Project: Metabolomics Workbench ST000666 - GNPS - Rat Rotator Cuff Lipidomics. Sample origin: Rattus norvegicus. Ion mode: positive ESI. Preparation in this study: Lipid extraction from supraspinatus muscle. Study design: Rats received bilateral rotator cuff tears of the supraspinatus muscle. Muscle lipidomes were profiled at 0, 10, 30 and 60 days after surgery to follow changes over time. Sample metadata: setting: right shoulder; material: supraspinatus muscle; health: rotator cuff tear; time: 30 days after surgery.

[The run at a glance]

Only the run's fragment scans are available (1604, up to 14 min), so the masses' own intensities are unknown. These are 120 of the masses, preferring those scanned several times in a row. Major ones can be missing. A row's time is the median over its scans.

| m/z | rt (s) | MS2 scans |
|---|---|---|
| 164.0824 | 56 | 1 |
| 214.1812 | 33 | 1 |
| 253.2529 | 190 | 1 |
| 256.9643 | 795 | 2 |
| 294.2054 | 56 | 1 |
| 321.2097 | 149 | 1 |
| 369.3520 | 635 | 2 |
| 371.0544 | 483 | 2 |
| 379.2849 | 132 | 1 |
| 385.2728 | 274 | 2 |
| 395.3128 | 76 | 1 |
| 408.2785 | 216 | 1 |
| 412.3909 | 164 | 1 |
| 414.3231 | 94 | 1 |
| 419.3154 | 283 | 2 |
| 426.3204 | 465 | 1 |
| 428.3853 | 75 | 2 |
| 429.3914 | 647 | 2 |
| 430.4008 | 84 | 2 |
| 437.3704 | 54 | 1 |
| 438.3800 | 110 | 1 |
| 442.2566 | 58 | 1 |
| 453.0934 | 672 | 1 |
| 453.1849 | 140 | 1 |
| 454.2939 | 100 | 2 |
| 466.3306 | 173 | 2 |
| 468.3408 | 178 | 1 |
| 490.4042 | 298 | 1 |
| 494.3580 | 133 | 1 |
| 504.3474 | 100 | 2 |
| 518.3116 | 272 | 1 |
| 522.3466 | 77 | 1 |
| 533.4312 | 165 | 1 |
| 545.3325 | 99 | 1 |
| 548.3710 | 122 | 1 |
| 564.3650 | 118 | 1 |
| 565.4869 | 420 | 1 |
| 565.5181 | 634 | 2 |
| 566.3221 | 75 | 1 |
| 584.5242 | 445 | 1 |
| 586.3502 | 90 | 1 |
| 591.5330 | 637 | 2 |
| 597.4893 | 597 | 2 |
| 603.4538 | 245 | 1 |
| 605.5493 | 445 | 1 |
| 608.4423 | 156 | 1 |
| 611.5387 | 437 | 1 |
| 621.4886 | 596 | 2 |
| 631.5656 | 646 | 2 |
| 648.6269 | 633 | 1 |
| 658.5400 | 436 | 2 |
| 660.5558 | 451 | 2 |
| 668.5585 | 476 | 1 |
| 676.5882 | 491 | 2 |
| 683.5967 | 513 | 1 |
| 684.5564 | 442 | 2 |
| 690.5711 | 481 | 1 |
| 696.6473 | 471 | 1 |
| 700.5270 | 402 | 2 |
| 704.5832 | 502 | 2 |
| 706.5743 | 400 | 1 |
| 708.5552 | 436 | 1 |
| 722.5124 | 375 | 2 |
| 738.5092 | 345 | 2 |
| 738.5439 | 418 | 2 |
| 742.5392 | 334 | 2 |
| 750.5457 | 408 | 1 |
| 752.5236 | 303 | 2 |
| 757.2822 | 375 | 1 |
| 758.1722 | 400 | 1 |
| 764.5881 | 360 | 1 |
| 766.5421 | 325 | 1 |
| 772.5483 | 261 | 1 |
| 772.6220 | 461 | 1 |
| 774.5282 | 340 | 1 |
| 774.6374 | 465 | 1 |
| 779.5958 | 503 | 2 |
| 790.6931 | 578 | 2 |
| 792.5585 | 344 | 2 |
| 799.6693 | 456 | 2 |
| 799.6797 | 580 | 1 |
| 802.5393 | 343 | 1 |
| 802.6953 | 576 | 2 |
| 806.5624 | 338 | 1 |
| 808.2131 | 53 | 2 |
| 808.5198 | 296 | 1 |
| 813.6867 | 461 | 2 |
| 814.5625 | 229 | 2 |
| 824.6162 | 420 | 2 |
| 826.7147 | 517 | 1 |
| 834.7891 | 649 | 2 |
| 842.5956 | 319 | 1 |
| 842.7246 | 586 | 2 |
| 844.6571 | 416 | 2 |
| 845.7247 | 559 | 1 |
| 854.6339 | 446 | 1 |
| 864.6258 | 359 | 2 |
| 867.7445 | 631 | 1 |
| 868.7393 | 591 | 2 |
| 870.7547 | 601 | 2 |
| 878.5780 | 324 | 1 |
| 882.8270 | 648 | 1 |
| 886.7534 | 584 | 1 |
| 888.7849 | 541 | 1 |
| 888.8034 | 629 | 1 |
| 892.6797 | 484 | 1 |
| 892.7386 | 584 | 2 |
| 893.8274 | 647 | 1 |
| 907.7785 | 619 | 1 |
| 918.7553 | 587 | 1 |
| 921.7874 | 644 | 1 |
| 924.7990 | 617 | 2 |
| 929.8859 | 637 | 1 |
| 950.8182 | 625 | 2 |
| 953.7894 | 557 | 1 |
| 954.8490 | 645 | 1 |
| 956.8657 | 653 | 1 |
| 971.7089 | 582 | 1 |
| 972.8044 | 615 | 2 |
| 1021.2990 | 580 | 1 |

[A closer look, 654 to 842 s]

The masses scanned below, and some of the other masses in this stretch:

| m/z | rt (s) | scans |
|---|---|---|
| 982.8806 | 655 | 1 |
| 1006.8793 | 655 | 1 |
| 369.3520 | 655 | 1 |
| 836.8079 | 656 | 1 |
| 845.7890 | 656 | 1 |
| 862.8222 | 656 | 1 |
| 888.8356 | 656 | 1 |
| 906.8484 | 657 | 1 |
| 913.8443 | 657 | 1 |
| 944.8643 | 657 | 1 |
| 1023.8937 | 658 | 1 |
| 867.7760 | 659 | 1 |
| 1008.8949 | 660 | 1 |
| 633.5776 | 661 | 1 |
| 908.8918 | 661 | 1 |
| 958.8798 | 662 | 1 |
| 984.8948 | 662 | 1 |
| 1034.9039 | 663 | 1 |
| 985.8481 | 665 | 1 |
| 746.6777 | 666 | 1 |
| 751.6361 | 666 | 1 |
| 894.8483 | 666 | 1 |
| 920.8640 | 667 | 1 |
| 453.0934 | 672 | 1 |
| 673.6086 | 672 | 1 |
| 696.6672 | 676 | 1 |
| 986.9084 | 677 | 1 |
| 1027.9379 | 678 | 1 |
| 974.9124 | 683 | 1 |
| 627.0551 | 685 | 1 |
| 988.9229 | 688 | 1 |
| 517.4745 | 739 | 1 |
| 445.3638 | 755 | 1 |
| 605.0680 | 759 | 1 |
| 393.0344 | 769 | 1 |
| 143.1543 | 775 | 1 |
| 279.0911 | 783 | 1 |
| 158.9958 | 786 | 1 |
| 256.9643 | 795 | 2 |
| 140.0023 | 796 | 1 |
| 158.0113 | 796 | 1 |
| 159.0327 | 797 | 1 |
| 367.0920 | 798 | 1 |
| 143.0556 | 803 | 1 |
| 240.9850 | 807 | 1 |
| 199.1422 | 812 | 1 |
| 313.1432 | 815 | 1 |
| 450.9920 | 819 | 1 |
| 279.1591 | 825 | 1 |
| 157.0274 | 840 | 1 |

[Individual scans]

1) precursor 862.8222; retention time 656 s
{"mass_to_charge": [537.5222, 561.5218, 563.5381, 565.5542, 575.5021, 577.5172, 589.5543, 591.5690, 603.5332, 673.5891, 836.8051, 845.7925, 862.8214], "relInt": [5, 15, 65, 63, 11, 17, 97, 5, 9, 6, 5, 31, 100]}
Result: Tentative: TG O-52:2 (C55H104O5, [M+NH4]+).
Fragment ions: 862.8214 C55H108NO5+ precursor | 591.5690 C39H75O3+ | 589.5543 C39H73O3+ | 577.5172 C37H69O4+ | 565.5542 C37H73O3+ | 563.5381 C37H71O3+ | 561.5218 C37H69O3+

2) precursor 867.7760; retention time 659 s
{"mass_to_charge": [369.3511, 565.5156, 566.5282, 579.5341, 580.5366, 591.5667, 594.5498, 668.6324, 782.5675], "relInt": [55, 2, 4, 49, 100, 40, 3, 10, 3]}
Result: Comes out with scan 1, and the two masses fit one molecule, C55H104O5, as [M+NH4]+ there and [M+Na]+ here. So this ion is probably C55H104NaO5+.
Fragment ions: 591.5667 C37H76NaO3+

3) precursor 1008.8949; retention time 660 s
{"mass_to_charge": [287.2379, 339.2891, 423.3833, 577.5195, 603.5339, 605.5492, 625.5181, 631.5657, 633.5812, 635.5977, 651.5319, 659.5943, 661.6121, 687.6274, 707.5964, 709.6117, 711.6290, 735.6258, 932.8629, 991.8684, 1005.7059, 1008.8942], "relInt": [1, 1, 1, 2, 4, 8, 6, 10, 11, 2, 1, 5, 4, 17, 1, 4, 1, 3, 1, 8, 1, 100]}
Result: Lipid: TG 62:6 (C65H114O6, [M+NH4]+). Sum composition; the individual chains are not resolved.
Fragment ions: 1008.8942 C65H118NO6+ precursor | 991.8684 C65H115O6+ | 932.8629 C59H114NO6+ | 735.6258 C49H83O4+ | 711.6290 C47H83O4+ | 709.6117 C47H81O4+ | 707.5964 C47H79O4+ | 687.6274 C45H83O4+ | 661.6121 C43H81O4+ | 659.5943 C43H79O4+ | 651.5319 C43H71O4+ | 635.5977 C41H79O4+ | 633.5812 C41H77O4+ | 631.5657 C41H75O4+ | 625.5181 C41H69O4+ | 605.5492 C39H73O4+ | 603.5339 C39H71O4+ | 577.5195 C37H69O4+ | 423.3833 C27H51O3+ | 339.2891 C21H39O3+ | 287.2379 C20H31O+

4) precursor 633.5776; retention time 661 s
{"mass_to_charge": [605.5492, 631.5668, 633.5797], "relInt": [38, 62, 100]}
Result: Likely inorganic or metal-containing ion. (p = 0.65)

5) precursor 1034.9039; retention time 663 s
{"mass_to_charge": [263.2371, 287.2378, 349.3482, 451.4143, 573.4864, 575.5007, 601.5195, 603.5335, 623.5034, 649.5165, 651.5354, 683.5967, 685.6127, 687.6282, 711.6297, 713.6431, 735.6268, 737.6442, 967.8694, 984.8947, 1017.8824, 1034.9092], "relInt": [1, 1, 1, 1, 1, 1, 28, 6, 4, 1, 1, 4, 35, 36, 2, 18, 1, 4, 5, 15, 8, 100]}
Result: Best ion formula, uncertain: C67H120NO6+. (p = 0.85).
Fragment ions: 1034.9092 C67H120NO6+ precursor | 1017.8824 C67H117O6+ | 984.8947 C63H118NO6+ | 967.8694 C63H115O6+ | 737.6442 C49H85O4+ | 713.6431 C47H85O4+ | 711.6297 C47H83O4+ | 687.6282 C45H83O4+ | 685.6127 C45H81O4+ | 683.5967 C45H79O4+ | 623.5034 C41H67O4+ | 603.5335 C39H71O4+ | 601.5195 C39H69O4+

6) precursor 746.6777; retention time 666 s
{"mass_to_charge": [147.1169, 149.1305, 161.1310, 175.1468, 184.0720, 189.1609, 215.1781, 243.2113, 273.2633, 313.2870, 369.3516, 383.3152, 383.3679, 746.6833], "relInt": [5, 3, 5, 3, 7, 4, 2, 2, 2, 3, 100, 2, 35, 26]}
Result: [M+NH4]+ of CE 24:4, C51H84O2 (rule-based lipid annotation).
Fragment ions: 746.6833 C51H88NO2+ precursor | 383.3679 C28H47+ | 369.3516 C27H45+ | 147.1169 C11H15+

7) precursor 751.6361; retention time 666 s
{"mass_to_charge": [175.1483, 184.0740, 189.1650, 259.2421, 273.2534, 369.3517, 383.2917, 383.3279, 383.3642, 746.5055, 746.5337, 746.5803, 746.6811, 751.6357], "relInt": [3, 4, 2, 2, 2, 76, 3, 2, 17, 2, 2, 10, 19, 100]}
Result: A weak lead: CE 24:4, C51H84O2, [M+Na]+. (p = 0.58).
Fragment ions: 751.6357 C51H84NaO2+ precursor | 383.2917 C24H40NaO2+ | 369.3517 C27H45+

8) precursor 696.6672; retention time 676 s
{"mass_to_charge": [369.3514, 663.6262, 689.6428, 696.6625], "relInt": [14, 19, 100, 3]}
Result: Best ion formula, uncertain: C47H86NO2+. Much of the strong signal is not assigned to this ion.

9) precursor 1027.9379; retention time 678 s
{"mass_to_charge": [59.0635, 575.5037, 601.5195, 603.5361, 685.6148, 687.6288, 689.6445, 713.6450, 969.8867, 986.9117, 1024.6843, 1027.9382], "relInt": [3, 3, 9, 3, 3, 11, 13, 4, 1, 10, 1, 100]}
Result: Ion formula C65H123N2O6+; adduct and structure open. This ion alone may not settle the call. (p = 0.95).
Fragment ions: 1027.9382 C65H123N2O6+ precursor | 986.9117 C63H120NO6+ | 969.8867 C63H117O6+ | 713.6450 C47H85O4+ | 689.6445 C45H85O4+ | 687.6288 C45H83O4+ | 685.6148 C45H81O4+ | 603.5361 C39H71O4+ | 601.5195 C39H69O4+ | 575.5037 C37H67O4+

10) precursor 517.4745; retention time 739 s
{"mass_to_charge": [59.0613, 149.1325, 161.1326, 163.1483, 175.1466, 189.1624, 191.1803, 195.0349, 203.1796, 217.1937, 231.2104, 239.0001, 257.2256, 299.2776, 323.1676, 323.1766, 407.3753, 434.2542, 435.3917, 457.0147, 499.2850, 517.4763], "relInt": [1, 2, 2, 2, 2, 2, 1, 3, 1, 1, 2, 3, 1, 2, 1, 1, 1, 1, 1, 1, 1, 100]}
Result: By mass alone: 163.1483 C12H19+, 161.1326 C12H17+, 149.1325 C11H17+, 59.0613 C2H7N2+.

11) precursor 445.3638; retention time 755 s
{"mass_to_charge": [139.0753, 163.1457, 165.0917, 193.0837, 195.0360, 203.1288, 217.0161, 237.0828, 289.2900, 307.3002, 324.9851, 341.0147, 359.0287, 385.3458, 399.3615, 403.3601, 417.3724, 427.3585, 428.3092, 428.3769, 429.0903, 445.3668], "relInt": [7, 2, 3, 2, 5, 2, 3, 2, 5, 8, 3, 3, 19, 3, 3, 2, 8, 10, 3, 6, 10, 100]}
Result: By mass alone: 165.0917 C10H13O2+.

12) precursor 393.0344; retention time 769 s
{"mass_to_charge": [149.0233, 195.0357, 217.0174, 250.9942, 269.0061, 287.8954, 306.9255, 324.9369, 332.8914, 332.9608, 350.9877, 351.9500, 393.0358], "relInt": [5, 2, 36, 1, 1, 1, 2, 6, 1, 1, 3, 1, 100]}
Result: Ranked ion formulas (unconfirmed): C17H15Cl2N4OS+, score 0.20; C11H13N4O10S+, score 0.09.

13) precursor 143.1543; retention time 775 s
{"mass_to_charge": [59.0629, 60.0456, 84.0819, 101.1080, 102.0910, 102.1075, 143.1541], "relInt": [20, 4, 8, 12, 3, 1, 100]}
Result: Best ion formula, uncertain: C8H19N2+. A better scan would help confirm this.

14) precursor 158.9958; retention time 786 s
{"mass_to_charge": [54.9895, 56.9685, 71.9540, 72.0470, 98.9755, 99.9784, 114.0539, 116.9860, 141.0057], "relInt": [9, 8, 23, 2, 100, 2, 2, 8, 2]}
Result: Likely inorganic or metal-containing ion. (p = 0.80)

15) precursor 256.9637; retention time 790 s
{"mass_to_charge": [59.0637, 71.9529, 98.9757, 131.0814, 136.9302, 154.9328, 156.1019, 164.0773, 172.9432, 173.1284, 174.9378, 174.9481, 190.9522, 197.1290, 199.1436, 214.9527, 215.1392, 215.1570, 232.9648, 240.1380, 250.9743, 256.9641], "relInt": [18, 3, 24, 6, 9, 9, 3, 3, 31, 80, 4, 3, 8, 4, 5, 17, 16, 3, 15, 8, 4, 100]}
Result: Likely inorganic or metal-containing ion. (p = 0.80)

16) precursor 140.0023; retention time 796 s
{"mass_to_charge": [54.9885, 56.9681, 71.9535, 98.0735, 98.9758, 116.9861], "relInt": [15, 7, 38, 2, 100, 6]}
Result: Likely inorganic or metal-containing ion. (p = 0.80)

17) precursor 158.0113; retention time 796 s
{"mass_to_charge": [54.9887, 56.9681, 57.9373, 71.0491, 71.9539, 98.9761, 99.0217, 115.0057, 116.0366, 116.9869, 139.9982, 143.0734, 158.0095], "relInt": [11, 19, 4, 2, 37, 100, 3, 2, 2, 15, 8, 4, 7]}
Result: Likely inorganic or metal-containing ion. (p = 0.80)

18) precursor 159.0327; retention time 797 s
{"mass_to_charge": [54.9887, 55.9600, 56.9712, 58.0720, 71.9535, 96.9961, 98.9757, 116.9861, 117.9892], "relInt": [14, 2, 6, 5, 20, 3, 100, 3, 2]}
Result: Likely inorganic or metal-containing ion. (p = 0.80)

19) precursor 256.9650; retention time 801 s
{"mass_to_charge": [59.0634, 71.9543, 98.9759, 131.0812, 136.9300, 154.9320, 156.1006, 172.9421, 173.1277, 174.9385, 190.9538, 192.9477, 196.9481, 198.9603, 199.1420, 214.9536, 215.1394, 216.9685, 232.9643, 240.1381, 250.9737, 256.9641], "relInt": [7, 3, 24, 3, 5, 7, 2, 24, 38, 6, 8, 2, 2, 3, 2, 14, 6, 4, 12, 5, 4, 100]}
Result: Likely inorganic or metal-containing ion. (p = 0.80)

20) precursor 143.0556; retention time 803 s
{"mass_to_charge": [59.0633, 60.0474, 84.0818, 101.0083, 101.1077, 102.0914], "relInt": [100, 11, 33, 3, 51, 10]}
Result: Unassigned.

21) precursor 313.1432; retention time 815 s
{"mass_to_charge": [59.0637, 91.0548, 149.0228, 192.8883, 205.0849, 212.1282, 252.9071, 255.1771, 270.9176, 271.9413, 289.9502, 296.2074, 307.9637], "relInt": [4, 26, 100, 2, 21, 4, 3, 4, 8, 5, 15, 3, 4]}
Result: Best ion formula, uncertain: C19H21O4+. The call may need more than this one scan. (p = 0.65).
Ranked candidates for C19H20O4 [M+H]+: 54% Benzyl butyl phthalate, CCCCOC(=O)c1ccccc1C(=O)OCc1ccccc1 | 46% other
Fragment ions: 205.0849 C12H13O3+ | 149.0228 C8H5O3+ | 91.0548 C7H7+

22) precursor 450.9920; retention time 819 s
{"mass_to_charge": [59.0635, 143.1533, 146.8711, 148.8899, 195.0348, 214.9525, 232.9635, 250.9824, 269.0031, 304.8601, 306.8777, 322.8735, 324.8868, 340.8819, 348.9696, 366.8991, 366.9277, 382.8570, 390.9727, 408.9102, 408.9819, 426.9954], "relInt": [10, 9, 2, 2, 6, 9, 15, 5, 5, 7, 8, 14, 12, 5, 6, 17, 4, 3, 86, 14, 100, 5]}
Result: Likely inorganic or metal-containing ion. (p = 0.65)

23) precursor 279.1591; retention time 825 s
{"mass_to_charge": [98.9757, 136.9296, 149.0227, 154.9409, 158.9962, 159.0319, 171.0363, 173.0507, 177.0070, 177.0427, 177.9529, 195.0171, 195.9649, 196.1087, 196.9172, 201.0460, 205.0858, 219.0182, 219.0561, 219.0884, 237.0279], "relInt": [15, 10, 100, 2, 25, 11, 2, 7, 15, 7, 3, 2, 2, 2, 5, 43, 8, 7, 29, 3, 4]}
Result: Probably not a sample metabolite as such: calcium adduct ion, CaC10H27N2O4+. (p = 0.73)

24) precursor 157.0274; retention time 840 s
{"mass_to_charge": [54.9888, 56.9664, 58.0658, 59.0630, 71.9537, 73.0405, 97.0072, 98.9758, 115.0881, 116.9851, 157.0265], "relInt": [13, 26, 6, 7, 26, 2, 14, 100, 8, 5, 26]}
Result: Likely inorganic or metal-containing ion. (p = 0.80)

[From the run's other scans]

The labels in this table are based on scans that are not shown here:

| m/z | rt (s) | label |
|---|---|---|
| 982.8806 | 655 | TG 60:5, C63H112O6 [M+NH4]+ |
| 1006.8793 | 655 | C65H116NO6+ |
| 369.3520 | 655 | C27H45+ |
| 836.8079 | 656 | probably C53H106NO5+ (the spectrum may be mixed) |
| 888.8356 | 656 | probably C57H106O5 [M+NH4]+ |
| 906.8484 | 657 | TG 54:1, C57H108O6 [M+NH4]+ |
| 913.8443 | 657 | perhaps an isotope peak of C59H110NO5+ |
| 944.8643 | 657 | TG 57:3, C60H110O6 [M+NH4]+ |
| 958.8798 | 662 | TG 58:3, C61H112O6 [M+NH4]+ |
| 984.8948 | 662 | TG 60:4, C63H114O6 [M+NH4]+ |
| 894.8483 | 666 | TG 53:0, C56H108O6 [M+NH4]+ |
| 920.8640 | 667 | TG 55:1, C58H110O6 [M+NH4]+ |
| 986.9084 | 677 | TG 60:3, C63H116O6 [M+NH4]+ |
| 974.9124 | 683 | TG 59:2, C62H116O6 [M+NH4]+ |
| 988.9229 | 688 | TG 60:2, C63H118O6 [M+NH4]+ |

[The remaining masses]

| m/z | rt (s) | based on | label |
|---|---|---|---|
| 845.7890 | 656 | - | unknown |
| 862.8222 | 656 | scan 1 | tentatively TG O-52:2 or an isomer, C55H104O5 [M+NH4]+ |
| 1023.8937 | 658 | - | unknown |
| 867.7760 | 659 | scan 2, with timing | probably [M+Na]+ of the molecule that gives 862.8222 (tentatively TG O-52:2 or an isomer) |
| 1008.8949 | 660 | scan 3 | TG 62:6, C65H114O6 [M+NH4]+ |
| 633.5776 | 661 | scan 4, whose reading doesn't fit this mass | unknown |
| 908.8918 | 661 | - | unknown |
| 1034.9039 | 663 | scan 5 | tentatively C67H120NO6+ |
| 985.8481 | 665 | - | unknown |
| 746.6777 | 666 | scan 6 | CE 24:4, C51H84O2 [M+NH4]+ |
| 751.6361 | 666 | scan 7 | tentatively CE 24:4, C51H84O2 [M+Na]+ |
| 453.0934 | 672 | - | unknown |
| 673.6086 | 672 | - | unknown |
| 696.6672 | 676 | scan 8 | tentatively C47H86NO2+ (the spectrum may be mixed) |
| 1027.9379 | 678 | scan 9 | probably C65H123N2O6+ |
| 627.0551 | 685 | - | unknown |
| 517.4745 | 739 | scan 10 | unknown |
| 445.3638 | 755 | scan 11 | unknown |
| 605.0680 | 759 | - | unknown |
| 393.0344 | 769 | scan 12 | unknown |
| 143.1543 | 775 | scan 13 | tentatively C8H19N2+ |
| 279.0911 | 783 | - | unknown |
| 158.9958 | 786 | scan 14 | probably an inorganic or metal-containing ion |
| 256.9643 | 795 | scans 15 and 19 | probably an inorganic or metal-containing ion |
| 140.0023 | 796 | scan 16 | probably an inorganic or metal-containing ion |
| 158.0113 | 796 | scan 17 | probably an inorganic or metal-containing ion |
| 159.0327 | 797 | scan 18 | probably an inorganic or metal-containing ion |
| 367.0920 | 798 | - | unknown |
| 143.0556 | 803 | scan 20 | unknown |
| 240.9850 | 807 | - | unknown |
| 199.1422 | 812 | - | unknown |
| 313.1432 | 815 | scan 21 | tentatively C19H21O4+ |
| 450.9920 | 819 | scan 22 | probably an inorganic or metal-containing ion |
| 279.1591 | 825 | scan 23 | probably a calcium adduct ion |
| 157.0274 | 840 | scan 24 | probably an inorganic or metal-containing ion |

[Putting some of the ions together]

- At 656 s, 2 masses probably come from one molecule, tentatively TG O-52:2 or an isomer (C55H104O5): 862.8222 [M+NH4]+ and 867.7760 [M+Na]+.